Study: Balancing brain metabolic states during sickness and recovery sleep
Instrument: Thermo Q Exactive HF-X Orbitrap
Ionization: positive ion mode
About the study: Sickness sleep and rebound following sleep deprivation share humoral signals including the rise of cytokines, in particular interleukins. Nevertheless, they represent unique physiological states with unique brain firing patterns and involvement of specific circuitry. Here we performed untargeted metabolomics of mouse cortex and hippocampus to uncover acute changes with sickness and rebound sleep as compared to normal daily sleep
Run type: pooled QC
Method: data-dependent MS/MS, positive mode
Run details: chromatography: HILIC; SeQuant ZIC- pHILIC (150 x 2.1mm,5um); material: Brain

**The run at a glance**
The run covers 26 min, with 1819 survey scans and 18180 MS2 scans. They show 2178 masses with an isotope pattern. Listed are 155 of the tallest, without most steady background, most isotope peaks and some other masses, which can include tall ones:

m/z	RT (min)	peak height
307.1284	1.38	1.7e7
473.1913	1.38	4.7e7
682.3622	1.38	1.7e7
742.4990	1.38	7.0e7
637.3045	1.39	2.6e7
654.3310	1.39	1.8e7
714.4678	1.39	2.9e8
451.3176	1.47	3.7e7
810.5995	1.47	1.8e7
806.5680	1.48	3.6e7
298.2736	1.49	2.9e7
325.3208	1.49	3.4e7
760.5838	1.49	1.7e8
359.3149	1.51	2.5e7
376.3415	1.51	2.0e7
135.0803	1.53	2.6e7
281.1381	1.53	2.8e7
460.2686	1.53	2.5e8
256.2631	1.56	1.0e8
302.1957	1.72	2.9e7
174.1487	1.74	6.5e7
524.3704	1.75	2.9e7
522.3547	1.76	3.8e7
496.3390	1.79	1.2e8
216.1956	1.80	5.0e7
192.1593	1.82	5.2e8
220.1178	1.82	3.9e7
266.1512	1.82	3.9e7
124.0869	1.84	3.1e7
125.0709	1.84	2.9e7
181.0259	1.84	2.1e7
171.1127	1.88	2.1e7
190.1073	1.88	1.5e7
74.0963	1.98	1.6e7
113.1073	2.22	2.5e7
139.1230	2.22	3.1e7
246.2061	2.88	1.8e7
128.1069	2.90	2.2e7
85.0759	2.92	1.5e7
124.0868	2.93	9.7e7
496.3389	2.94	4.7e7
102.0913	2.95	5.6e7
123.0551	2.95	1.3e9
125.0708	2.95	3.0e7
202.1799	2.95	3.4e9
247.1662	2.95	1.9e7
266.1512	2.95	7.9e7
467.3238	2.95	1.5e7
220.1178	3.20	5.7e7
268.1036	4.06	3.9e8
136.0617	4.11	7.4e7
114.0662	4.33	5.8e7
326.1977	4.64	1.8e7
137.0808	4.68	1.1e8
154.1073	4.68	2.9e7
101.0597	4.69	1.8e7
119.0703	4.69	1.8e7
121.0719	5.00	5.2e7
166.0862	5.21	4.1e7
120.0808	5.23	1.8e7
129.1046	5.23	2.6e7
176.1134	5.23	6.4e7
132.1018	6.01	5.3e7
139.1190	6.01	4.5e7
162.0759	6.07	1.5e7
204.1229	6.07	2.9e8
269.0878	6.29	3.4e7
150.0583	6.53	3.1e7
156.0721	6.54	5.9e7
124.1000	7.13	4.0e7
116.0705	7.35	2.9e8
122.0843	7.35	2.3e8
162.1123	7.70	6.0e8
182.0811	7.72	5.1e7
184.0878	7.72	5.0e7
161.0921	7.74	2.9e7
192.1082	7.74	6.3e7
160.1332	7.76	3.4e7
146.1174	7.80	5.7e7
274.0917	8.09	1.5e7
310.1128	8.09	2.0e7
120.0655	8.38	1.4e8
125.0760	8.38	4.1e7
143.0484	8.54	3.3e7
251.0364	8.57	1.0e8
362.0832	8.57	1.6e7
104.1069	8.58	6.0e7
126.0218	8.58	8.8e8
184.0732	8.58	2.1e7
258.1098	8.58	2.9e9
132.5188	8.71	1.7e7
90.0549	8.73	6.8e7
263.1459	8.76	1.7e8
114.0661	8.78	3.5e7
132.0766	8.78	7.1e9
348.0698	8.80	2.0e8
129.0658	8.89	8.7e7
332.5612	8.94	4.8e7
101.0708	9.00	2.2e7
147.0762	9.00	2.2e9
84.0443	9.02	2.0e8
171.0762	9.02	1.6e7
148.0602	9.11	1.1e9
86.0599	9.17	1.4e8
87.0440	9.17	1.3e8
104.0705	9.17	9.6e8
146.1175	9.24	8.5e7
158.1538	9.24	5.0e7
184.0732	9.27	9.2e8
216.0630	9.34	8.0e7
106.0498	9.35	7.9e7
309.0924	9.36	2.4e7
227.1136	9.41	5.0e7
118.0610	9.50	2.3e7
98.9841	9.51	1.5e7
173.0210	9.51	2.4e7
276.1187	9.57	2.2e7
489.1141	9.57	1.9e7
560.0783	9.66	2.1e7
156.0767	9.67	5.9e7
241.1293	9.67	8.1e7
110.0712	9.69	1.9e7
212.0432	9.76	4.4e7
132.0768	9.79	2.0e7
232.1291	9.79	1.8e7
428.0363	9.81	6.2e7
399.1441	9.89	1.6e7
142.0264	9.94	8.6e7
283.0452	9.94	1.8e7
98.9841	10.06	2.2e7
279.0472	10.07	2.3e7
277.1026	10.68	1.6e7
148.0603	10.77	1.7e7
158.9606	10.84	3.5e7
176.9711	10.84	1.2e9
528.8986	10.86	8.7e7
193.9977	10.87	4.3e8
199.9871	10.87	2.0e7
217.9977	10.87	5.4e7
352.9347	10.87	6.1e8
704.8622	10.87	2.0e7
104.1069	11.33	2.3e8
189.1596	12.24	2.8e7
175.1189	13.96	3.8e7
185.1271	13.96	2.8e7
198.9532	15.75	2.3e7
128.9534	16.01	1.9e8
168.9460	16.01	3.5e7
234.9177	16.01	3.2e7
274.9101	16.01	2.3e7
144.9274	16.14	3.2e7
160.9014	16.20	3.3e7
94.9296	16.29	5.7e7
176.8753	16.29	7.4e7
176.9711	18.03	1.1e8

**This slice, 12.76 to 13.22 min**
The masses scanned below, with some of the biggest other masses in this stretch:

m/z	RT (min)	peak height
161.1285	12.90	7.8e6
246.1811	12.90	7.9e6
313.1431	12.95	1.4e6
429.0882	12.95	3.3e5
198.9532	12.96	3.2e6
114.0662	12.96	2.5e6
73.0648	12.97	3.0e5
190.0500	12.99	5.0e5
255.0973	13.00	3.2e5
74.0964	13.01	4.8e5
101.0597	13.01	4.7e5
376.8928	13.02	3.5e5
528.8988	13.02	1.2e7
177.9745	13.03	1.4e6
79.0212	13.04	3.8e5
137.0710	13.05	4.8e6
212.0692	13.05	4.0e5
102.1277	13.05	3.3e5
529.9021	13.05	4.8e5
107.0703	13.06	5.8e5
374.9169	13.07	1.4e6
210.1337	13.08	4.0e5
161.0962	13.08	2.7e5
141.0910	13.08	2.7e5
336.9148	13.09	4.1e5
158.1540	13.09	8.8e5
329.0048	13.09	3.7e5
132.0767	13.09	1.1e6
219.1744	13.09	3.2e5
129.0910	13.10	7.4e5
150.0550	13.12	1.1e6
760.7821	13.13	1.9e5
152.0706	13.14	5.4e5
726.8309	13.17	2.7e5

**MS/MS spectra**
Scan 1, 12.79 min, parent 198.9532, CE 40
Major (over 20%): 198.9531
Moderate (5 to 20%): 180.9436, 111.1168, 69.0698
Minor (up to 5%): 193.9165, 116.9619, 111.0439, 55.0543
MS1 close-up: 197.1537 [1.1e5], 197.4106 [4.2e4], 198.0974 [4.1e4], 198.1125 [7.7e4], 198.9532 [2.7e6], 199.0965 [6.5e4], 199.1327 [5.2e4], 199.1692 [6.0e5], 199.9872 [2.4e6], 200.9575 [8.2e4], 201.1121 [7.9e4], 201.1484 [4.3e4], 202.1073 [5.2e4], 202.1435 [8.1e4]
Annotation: The ion is CH6NaO6P2+. Another ion of the same compound would help confirm this.

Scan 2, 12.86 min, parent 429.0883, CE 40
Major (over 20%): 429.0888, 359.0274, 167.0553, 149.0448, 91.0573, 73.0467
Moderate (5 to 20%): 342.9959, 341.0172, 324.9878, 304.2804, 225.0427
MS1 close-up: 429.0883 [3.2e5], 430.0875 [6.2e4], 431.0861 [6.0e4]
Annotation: Reads as siloxane background ion.

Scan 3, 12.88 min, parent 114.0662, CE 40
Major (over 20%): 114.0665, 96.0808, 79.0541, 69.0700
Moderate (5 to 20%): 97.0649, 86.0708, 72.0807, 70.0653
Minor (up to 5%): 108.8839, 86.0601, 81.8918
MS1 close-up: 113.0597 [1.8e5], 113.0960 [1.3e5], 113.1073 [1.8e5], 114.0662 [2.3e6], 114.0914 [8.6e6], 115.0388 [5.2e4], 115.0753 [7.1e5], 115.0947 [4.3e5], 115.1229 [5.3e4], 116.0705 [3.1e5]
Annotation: The ion is C4H8N3O+. Another ion of the same compound would help confirm this. The spectrum may be mixed.

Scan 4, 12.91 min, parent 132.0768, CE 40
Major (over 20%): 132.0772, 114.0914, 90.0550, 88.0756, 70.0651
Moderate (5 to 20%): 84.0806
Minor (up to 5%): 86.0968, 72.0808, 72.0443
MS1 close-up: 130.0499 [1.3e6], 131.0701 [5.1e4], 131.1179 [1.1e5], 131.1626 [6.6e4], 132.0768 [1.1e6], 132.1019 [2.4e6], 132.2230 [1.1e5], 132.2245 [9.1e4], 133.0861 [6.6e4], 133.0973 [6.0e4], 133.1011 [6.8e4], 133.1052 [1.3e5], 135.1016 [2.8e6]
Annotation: Likely Creatine, CN(CC(=O)O)C(=N)N (C4H9N3O2, [M+H]+). The spectrum may be mixed.

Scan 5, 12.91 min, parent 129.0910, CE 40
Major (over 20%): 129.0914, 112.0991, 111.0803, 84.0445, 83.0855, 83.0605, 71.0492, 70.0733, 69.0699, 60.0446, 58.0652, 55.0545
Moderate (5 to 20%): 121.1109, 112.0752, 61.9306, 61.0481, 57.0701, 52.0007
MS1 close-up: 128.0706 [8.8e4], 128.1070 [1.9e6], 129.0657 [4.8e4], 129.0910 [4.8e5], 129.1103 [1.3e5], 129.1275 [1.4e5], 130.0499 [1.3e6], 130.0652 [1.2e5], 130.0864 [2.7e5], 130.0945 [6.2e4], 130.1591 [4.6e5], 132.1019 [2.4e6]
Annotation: C7H13O2+; most likely C7H12O2 as [M+H]+. No structure assigned. Class: Lactones.
Peak assignments:
  129.0914 precursor
  111.0803 C7H11O+ loss of H2O
  83.0855 C6H11+ loss of CH2O2
  71.0492 C4H7O+ loss of C3H6O
  69.0699 C5H9+ loss of C2H4O2
  57.0701 C4H9+ loss of C3H4O2
  55.0545 C4H7+ loss of C3H6O2

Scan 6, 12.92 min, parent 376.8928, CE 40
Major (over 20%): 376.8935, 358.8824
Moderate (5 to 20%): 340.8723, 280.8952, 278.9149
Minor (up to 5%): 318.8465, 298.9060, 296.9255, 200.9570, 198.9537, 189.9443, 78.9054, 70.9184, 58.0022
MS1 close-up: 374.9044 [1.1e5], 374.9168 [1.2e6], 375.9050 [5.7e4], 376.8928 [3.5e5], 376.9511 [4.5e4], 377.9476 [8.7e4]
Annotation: Reads as inorganic or metal-containing ion.

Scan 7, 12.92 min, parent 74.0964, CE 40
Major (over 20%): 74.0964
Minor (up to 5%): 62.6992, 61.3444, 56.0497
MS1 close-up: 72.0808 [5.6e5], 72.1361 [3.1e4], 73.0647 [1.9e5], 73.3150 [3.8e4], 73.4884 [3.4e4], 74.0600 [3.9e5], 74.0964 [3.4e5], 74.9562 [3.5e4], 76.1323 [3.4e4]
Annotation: The ion is C4H12N+. A better scan would help confirm this. The spectrum may be mixed.

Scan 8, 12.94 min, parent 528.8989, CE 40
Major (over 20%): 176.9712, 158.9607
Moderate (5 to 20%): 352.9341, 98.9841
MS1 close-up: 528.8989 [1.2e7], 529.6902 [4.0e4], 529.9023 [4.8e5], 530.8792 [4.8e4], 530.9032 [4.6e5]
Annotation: Reads as inorganic or metal-containing ion.

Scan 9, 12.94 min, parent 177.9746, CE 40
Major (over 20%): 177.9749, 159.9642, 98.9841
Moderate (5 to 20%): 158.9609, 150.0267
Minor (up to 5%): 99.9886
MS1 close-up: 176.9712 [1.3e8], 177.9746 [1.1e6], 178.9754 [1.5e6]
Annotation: The ion is CH7O6P2+. What was isolated is the M+1 isotope of that ion.

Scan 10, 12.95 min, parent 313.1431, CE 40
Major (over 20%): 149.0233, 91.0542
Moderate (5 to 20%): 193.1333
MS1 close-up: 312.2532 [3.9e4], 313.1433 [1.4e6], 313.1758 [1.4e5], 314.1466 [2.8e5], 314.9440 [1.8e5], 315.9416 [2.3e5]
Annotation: Likely Benzyl butyl phthalate, CCCCOC(=O)c1ccccc1C(=O)OCc1ccccc1 or a close isomer (C19H20O4, [M+H]+). Class: Benzene and substituted derivatives.
Peak assignments:
  149.0233 C8H5O3+ loss of C11H16O
  91.0542 C7H7+

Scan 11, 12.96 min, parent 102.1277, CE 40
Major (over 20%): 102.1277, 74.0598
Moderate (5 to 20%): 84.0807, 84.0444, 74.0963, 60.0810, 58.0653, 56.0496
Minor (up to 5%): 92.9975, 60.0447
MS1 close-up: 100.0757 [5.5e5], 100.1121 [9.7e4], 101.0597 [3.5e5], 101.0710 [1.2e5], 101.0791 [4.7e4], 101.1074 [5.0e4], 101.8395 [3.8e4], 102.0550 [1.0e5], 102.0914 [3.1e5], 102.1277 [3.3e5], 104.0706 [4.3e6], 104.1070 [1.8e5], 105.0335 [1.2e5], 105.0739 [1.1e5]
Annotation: The ion is C6H16N+. The spectrum may be mixed.

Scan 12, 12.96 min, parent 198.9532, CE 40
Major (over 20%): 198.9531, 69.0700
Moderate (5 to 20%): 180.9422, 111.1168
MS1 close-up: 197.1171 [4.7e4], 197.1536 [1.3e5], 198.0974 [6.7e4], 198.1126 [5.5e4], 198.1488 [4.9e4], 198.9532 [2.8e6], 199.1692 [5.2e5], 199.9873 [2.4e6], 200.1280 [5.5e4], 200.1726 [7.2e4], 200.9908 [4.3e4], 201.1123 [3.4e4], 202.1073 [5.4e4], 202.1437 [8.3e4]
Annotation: The ion is CH6NaO6P2+.

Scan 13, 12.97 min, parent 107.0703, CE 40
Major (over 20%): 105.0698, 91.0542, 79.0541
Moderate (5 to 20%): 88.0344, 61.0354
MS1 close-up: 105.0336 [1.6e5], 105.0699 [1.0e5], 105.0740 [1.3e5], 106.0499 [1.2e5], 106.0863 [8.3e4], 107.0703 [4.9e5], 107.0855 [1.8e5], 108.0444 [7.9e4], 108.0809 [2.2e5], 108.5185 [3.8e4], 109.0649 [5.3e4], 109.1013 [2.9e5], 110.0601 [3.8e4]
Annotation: The ion is C4H11O3+. A better scan would help confirm this.

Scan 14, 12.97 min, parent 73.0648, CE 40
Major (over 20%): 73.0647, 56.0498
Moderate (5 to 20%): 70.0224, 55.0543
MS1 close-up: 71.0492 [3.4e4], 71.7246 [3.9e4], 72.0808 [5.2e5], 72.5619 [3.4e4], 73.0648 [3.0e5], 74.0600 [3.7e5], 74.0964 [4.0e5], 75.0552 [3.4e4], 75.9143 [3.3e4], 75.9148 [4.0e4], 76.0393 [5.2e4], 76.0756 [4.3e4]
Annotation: C4H9O+; most likely C4H8O as [M+H]+. No structure assigned.

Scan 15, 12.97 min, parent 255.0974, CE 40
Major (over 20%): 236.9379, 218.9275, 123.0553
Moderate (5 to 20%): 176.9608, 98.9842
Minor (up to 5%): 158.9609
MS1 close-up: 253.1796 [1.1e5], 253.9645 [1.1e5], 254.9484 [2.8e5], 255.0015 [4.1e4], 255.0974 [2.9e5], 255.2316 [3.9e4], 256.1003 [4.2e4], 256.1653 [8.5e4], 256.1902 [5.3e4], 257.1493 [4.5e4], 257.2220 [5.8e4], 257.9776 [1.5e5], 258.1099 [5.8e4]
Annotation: Mass differences fit C5H8O4 to 123.0553. Small ions: 123.0553 C6H7N2O+. The spectrum may be mixed.

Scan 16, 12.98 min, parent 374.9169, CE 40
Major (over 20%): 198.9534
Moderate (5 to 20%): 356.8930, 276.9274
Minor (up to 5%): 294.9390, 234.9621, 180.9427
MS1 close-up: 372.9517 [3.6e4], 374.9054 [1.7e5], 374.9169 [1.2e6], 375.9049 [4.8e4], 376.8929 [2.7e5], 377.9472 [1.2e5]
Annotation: Reads as inorganic or metal-containing ion.

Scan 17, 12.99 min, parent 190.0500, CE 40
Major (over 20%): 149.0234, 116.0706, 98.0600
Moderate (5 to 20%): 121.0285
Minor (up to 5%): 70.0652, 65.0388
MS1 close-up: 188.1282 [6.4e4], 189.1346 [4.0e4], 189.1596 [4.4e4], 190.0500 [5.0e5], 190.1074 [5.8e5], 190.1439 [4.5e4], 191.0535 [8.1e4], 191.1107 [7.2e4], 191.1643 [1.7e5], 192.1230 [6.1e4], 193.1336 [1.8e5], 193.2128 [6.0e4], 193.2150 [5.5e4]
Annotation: Best ion formula, uncertain: C10H8NO3+. The spectrum may be mixed.
Peak assignments:
  149.0234 C8H5O3+ loss of C2H3N
  121.0285 C7H5O2+ loss of C3H3NO

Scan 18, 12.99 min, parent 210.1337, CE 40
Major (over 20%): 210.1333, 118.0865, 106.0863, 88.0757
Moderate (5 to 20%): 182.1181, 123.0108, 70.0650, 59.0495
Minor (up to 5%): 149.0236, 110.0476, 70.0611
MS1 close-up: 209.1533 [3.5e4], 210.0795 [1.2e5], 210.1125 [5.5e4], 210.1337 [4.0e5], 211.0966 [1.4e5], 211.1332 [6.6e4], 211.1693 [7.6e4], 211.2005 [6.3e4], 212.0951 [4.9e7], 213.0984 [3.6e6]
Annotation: Likely bis-tris, OCCN(CCO)C(CO)(CO)CO or a close isomer (C8H19NO5, [M+H]+). Class: Organonitrogen compounds.
Peak assignments:
  210.1333 precursor
  118.0865 C5H12NO2+ loss of C3H8O3
  106.0863 C4H12NO2+ loss of C4H8O3
  88.0757 C4H10NO+ loss of C4H10O4
  70.0650 C4H8N+
  59.0495 C3H7O+ loss of C5H13NO4
Possible structures for C8H19NO5 [M+H]+ (probability):
  bis-tris, OCCN(CCO)C(CO)(CO)CO, p=43%
  something else, p=57%

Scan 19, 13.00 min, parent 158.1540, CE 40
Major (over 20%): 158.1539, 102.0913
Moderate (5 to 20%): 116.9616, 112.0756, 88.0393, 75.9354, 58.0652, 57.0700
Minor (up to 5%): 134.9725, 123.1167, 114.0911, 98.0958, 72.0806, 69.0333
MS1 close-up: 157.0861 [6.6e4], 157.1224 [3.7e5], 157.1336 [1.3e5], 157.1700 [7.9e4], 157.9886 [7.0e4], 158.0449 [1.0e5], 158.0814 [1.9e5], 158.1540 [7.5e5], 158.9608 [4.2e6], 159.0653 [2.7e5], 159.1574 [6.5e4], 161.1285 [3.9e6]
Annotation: C9H20NO+; most likely C9H19NO as [M+H]+. No structure assigned.
Peak assignments:
  158.1539 precursor
  123.1167 C9H15+ loss of H2O + NH3
  114.0911 C6H12NO+ loss of C3H8
  102.0913 C5H12NO+ loss of C4H8
  98.0958 C6H12N+ loss of C3H8O
  72.0806 C4H10N+ loss of C5H10O
  69.0333 C4H5O+
  58.0652 C3H8N+ loss of C6H12O
  57.0700 C4H9+ loss of C5H11NO

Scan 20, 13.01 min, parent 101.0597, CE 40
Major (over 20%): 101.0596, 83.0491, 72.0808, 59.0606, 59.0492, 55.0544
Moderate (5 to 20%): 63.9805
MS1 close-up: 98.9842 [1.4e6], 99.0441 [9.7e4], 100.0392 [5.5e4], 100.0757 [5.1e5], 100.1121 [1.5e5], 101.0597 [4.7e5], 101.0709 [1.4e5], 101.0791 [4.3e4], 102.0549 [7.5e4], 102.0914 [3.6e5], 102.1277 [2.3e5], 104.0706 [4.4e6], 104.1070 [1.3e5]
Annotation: C5H9O2+; most likely C5H8O2 as [M+H]+. No structure assigned.
Peak assignments:
  101.0596 precursor
  83.0491 C5H7O+ loss of H2O
  59.0492 C3H7O+ loss of C2H2O
  55.0544 C4H7+ loss of CH2O2
Possible structures for C5H8O2 [M+H]+ (probability):
  5-valerolactone, O=C1CCCCO1, p=14%
  4-pentenoic acid, C=CCCC(=O)O, p=8%
  Gamma-Valerolactone, CC1CCC(=O)O1, p=6%
  Tiglic acid, CC=C(C)C(=O)O, p=4%
  Acetylacetone, CC(=O)CC(C)=O, p=3%
  something else, p=65%

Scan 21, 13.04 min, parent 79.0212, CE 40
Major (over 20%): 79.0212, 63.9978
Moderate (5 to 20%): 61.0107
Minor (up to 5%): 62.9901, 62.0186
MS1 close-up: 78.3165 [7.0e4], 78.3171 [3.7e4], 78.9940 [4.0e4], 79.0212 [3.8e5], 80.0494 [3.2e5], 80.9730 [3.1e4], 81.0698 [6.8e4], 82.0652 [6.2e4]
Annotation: Tentatively Dimethyl sulfoxide, C[S+](C)[O-] (C2H6OS, [M+H]+).
Peak assignments:
  79.0212 precursor
  61.0107 C2H5S+ loss of H2O
Possible structures for C2H6OS [M+H]+ (probability):
  Dimethyl sulfoxide, C[S+](C)[O-], p=65%
  something else, p=35%

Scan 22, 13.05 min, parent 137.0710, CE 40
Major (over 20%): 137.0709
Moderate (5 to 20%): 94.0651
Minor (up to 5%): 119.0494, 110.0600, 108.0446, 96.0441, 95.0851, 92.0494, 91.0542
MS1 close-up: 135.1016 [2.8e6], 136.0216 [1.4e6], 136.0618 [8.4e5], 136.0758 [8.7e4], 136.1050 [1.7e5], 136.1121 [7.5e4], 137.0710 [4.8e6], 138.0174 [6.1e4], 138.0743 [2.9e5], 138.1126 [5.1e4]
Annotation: The ion is C7H9N2O+. Class: Pyridines and derivatives.
Peak assignments:
  137.0709 precursor
  110.0600 C6H8NO+ loss of HCN
  108.0446 C6H6NO+ loss of CH3N
  96.0441 C5H6NO+ loss of C2H3N
  94.0651 C6H8N+ loss of HNCO
  92.0494 C6H6N+ loss of CH3NO

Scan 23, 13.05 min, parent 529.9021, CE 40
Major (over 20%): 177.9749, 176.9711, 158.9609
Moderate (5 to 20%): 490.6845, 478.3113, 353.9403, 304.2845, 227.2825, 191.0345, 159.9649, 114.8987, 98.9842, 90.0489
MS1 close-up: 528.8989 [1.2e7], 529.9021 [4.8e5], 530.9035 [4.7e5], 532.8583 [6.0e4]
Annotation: Reads as inorganic or metal-containing ion.

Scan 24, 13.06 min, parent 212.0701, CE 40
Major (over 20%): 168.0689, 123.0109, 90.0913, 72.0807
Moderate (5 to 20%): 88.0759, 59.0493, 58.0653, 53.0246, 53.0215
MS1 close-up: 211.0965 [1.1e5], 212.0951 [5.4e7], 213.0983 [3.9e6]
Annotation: Small ions: 90.0913 C4H12NO+, 88.0759 C4H10NO+, 72.0807 C4H10N+, 59.0493 C3H7O+, 58.0653 C3H8N+. The spectrum may be mixed.

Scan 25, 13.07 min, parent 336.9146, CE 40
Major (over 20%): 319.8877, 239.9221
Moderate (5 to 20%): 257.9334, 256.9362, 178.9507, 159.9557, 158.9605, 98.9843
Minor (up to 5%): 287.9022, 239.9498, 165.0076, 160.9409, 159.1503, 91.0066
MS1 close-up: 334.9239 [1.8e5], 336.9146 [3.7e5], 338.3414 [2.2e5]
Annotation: Reads as inorganic or metal-containing ion.

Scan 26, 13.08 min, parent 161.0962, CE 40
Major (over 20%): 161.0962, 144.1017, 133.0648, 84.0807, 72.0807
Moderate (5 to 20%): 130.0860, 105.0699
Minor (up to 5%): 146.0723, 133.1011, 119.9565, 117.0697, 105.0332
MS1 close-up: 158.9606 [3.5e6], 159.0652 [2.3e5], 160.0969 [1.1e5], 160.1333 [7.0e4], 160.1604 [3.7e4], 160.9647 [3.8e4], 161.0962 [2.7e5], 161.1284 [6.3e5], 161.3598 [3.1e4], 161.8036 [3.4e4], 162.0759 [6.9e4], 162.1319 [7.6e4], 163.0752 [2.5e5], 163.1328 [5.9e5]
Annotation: Small ions: 105.0699 C8H9+, 84.0807 C5H10N+. The spectrum may be mixed.

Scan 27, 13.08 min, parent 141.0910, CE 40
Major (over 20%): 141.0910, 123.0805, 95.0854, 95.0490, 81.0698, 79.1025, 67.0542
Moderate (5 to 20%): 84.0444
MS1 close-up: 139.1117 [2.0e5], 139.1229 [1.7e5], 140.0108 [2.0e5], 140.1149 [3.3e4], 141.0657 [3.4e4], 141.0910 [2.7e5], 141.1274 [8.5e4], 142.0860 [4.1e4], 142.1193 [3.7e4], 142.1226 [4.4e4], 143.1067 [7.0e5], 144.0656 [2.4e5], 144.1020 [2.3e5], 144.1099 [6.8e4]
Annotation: The ion is C8H13O2+.
Peak assignments:
  141.0910 precursor
  123.0805 C8H11O+ loss of H2O
  95.0854 C7H11+ loss of CH2O2
  95.0490 C6H7O+ loss of C2H6O
  81.0698 C6H9+ loss of C2H4O2
  67.0542 C5H7+ loss of C3H6O2

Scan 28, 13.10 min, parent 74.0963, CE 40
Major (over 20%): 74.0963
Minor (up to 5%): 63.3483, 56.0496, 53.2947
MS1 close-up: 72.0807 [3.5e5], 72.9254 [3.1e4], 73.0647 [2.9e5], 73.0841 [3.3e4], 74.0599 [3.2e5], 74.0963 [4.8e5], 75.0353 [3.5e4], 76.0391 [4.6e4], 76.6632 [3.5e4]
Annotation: The ion is C4H12N+. A better scan would help confirm this.

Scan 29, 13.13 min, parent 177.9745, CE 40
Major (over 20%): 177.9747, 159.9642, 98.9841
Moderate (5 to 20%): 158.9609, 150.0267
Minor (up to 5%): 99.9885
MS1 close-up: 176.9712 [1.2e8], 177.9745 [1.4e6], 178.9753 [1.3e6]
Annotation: The ion is CH7O6P2+. What was isolated is the M+1 isotope of that ion.

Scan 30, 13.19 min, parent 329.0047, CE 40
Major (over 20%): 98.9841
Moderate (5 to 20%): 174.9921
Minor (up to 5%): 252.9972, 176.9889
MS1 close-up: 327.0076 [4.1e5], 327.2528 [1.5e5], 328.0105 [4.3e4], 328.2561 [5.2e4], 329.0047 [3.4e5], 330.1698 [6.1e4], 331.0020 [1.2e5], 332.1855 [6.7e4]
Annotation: Best ion formula, uncertain: C9H19Cl3O4P+. What was isolated is the M+2 isotope of that ion.

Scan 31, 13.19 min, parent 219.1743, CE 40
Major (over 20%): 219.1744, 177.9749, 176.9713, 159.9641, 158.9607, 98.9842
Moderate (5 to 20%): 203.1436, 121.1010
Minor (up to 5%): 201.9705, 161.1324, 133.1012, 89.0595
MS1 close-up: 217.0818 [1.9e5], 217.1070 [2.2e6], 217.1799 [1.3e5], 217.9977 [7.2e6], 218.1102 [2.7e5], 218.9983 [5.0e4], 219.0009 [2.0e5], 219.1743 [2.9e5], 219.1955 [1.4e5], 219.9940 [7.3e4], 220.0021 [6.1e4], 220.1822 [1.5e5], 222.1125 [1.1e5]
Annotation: Best ion formula, uncertain: C15H23O+. Much of the strong signal is not assigned to this ion. The spectrum may be mixed.

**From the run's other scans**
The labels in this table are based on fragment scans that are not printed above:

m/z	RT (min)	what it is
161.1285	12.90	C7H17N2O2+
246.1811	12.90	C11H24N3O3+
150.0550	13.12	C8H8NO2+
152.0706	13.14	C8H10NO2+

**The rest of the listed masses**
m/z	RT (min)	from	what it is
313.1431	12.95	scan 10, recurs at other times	likely Benzyl butyl phthalate or an isomer, C19H20O4 [M+H]+, usually a lab contaminant (perhaps background, or a peak's tail)
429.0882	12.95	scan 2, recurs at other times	probably a siloxane background ion (perhaps background, or a peak's tail)
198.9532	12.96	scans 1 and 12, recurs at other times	probably CH6NaO6P2+ (perhaps background, or a peak's tail)
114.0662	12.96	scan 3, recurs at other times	probably C4H8N3O+ (the spectrum may be mixed) (perhaps background, or a peak's tail)
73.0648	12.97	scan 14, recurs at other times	probably C4H8O [M+H]+ (perhaps background, or a peak's tail)
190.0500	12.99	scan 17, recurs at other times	tentatively C10H8NO3+ (the spectrum may be mixed) (perhaps background, or a peak's tail)
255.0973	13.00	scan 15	not assigned
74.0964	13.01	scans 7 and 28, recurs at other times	probably C4H12N+ (the spectrum may be mixed) (perhaps background, or a peak's tail)
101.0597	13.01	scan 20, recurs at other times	probably C5H8O2 [M+H]+ (perhaps background, or a peak's tail)
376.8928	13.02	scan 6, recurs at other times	probably an inorganic or metal-containing ion (perhaps background, or a peak's tail)
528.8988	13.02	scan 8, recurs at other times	probably an inorganic or metal-containing ion (perhaps background, or a peak's tail)
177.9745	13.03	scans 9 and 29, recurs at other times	perhaps an isotope peak of CH7O6P2+ (perhaps background, or a peak's tail)
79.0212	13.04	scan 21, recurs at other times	tentatively Dimethyl sulfoxide, C2H6OS [M+H]+, usually a lab contaminant (perhaps background, or a peak's tail)
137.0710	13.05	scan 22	C7H9N2O+
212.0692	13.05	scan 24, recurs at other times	not assigned (perhaps background, or a peak's tail)
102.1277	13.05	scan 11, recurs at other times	probably C6H16N+ (the spectrum may be mixed) (perhaps background, or a peak's tail)
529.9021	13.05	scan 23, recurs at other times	probably an inorganic or metal-containing ion (perhaps background, or a peak's tail)
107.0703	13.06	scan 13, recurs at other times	probably C4H11O3+ (perhaps background, or a peak's tail)
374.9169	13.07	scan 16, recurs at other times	probably an inorganic or metal-containing ion (perhaps background, or a peak's tail)
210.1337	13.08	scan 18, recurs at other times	likely bis-tris or an isomer, C8H19NO5 [M+H]+, usually a lab contaminant (perhaps background, or a peak's tail)
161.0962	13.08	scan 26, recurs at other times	not assigned (perhaps background, or a peak's tail)
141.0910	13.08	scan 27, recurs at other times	C8H13O2+ (perhaps background, or a peak's tail)
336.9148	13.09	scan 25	probably an inorganic or metal-containing ion
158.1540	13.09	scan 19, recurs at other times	probably C9H19NO [M+H]+ (perhaps background, or a peak's tail)
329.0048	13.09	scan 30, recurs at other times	perhaps an isotope peak of C9H19Cl3O4P+ (perhaps background, or a peak's tail)
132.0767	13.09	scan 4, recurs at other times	likely Creatine, C4H9N3O2 [M+H]+ (the spectrum may be mixed) (perhaps background, or a peak's tail)
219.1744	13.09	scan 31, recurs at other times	tentatively C15H23O+ (the spectrum may be mixed) (perhaps background, or a peak's tail)
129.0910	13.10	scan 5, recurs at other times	probably C7H12O2 [M+H]+ (perhaps background, or a peak's tail)
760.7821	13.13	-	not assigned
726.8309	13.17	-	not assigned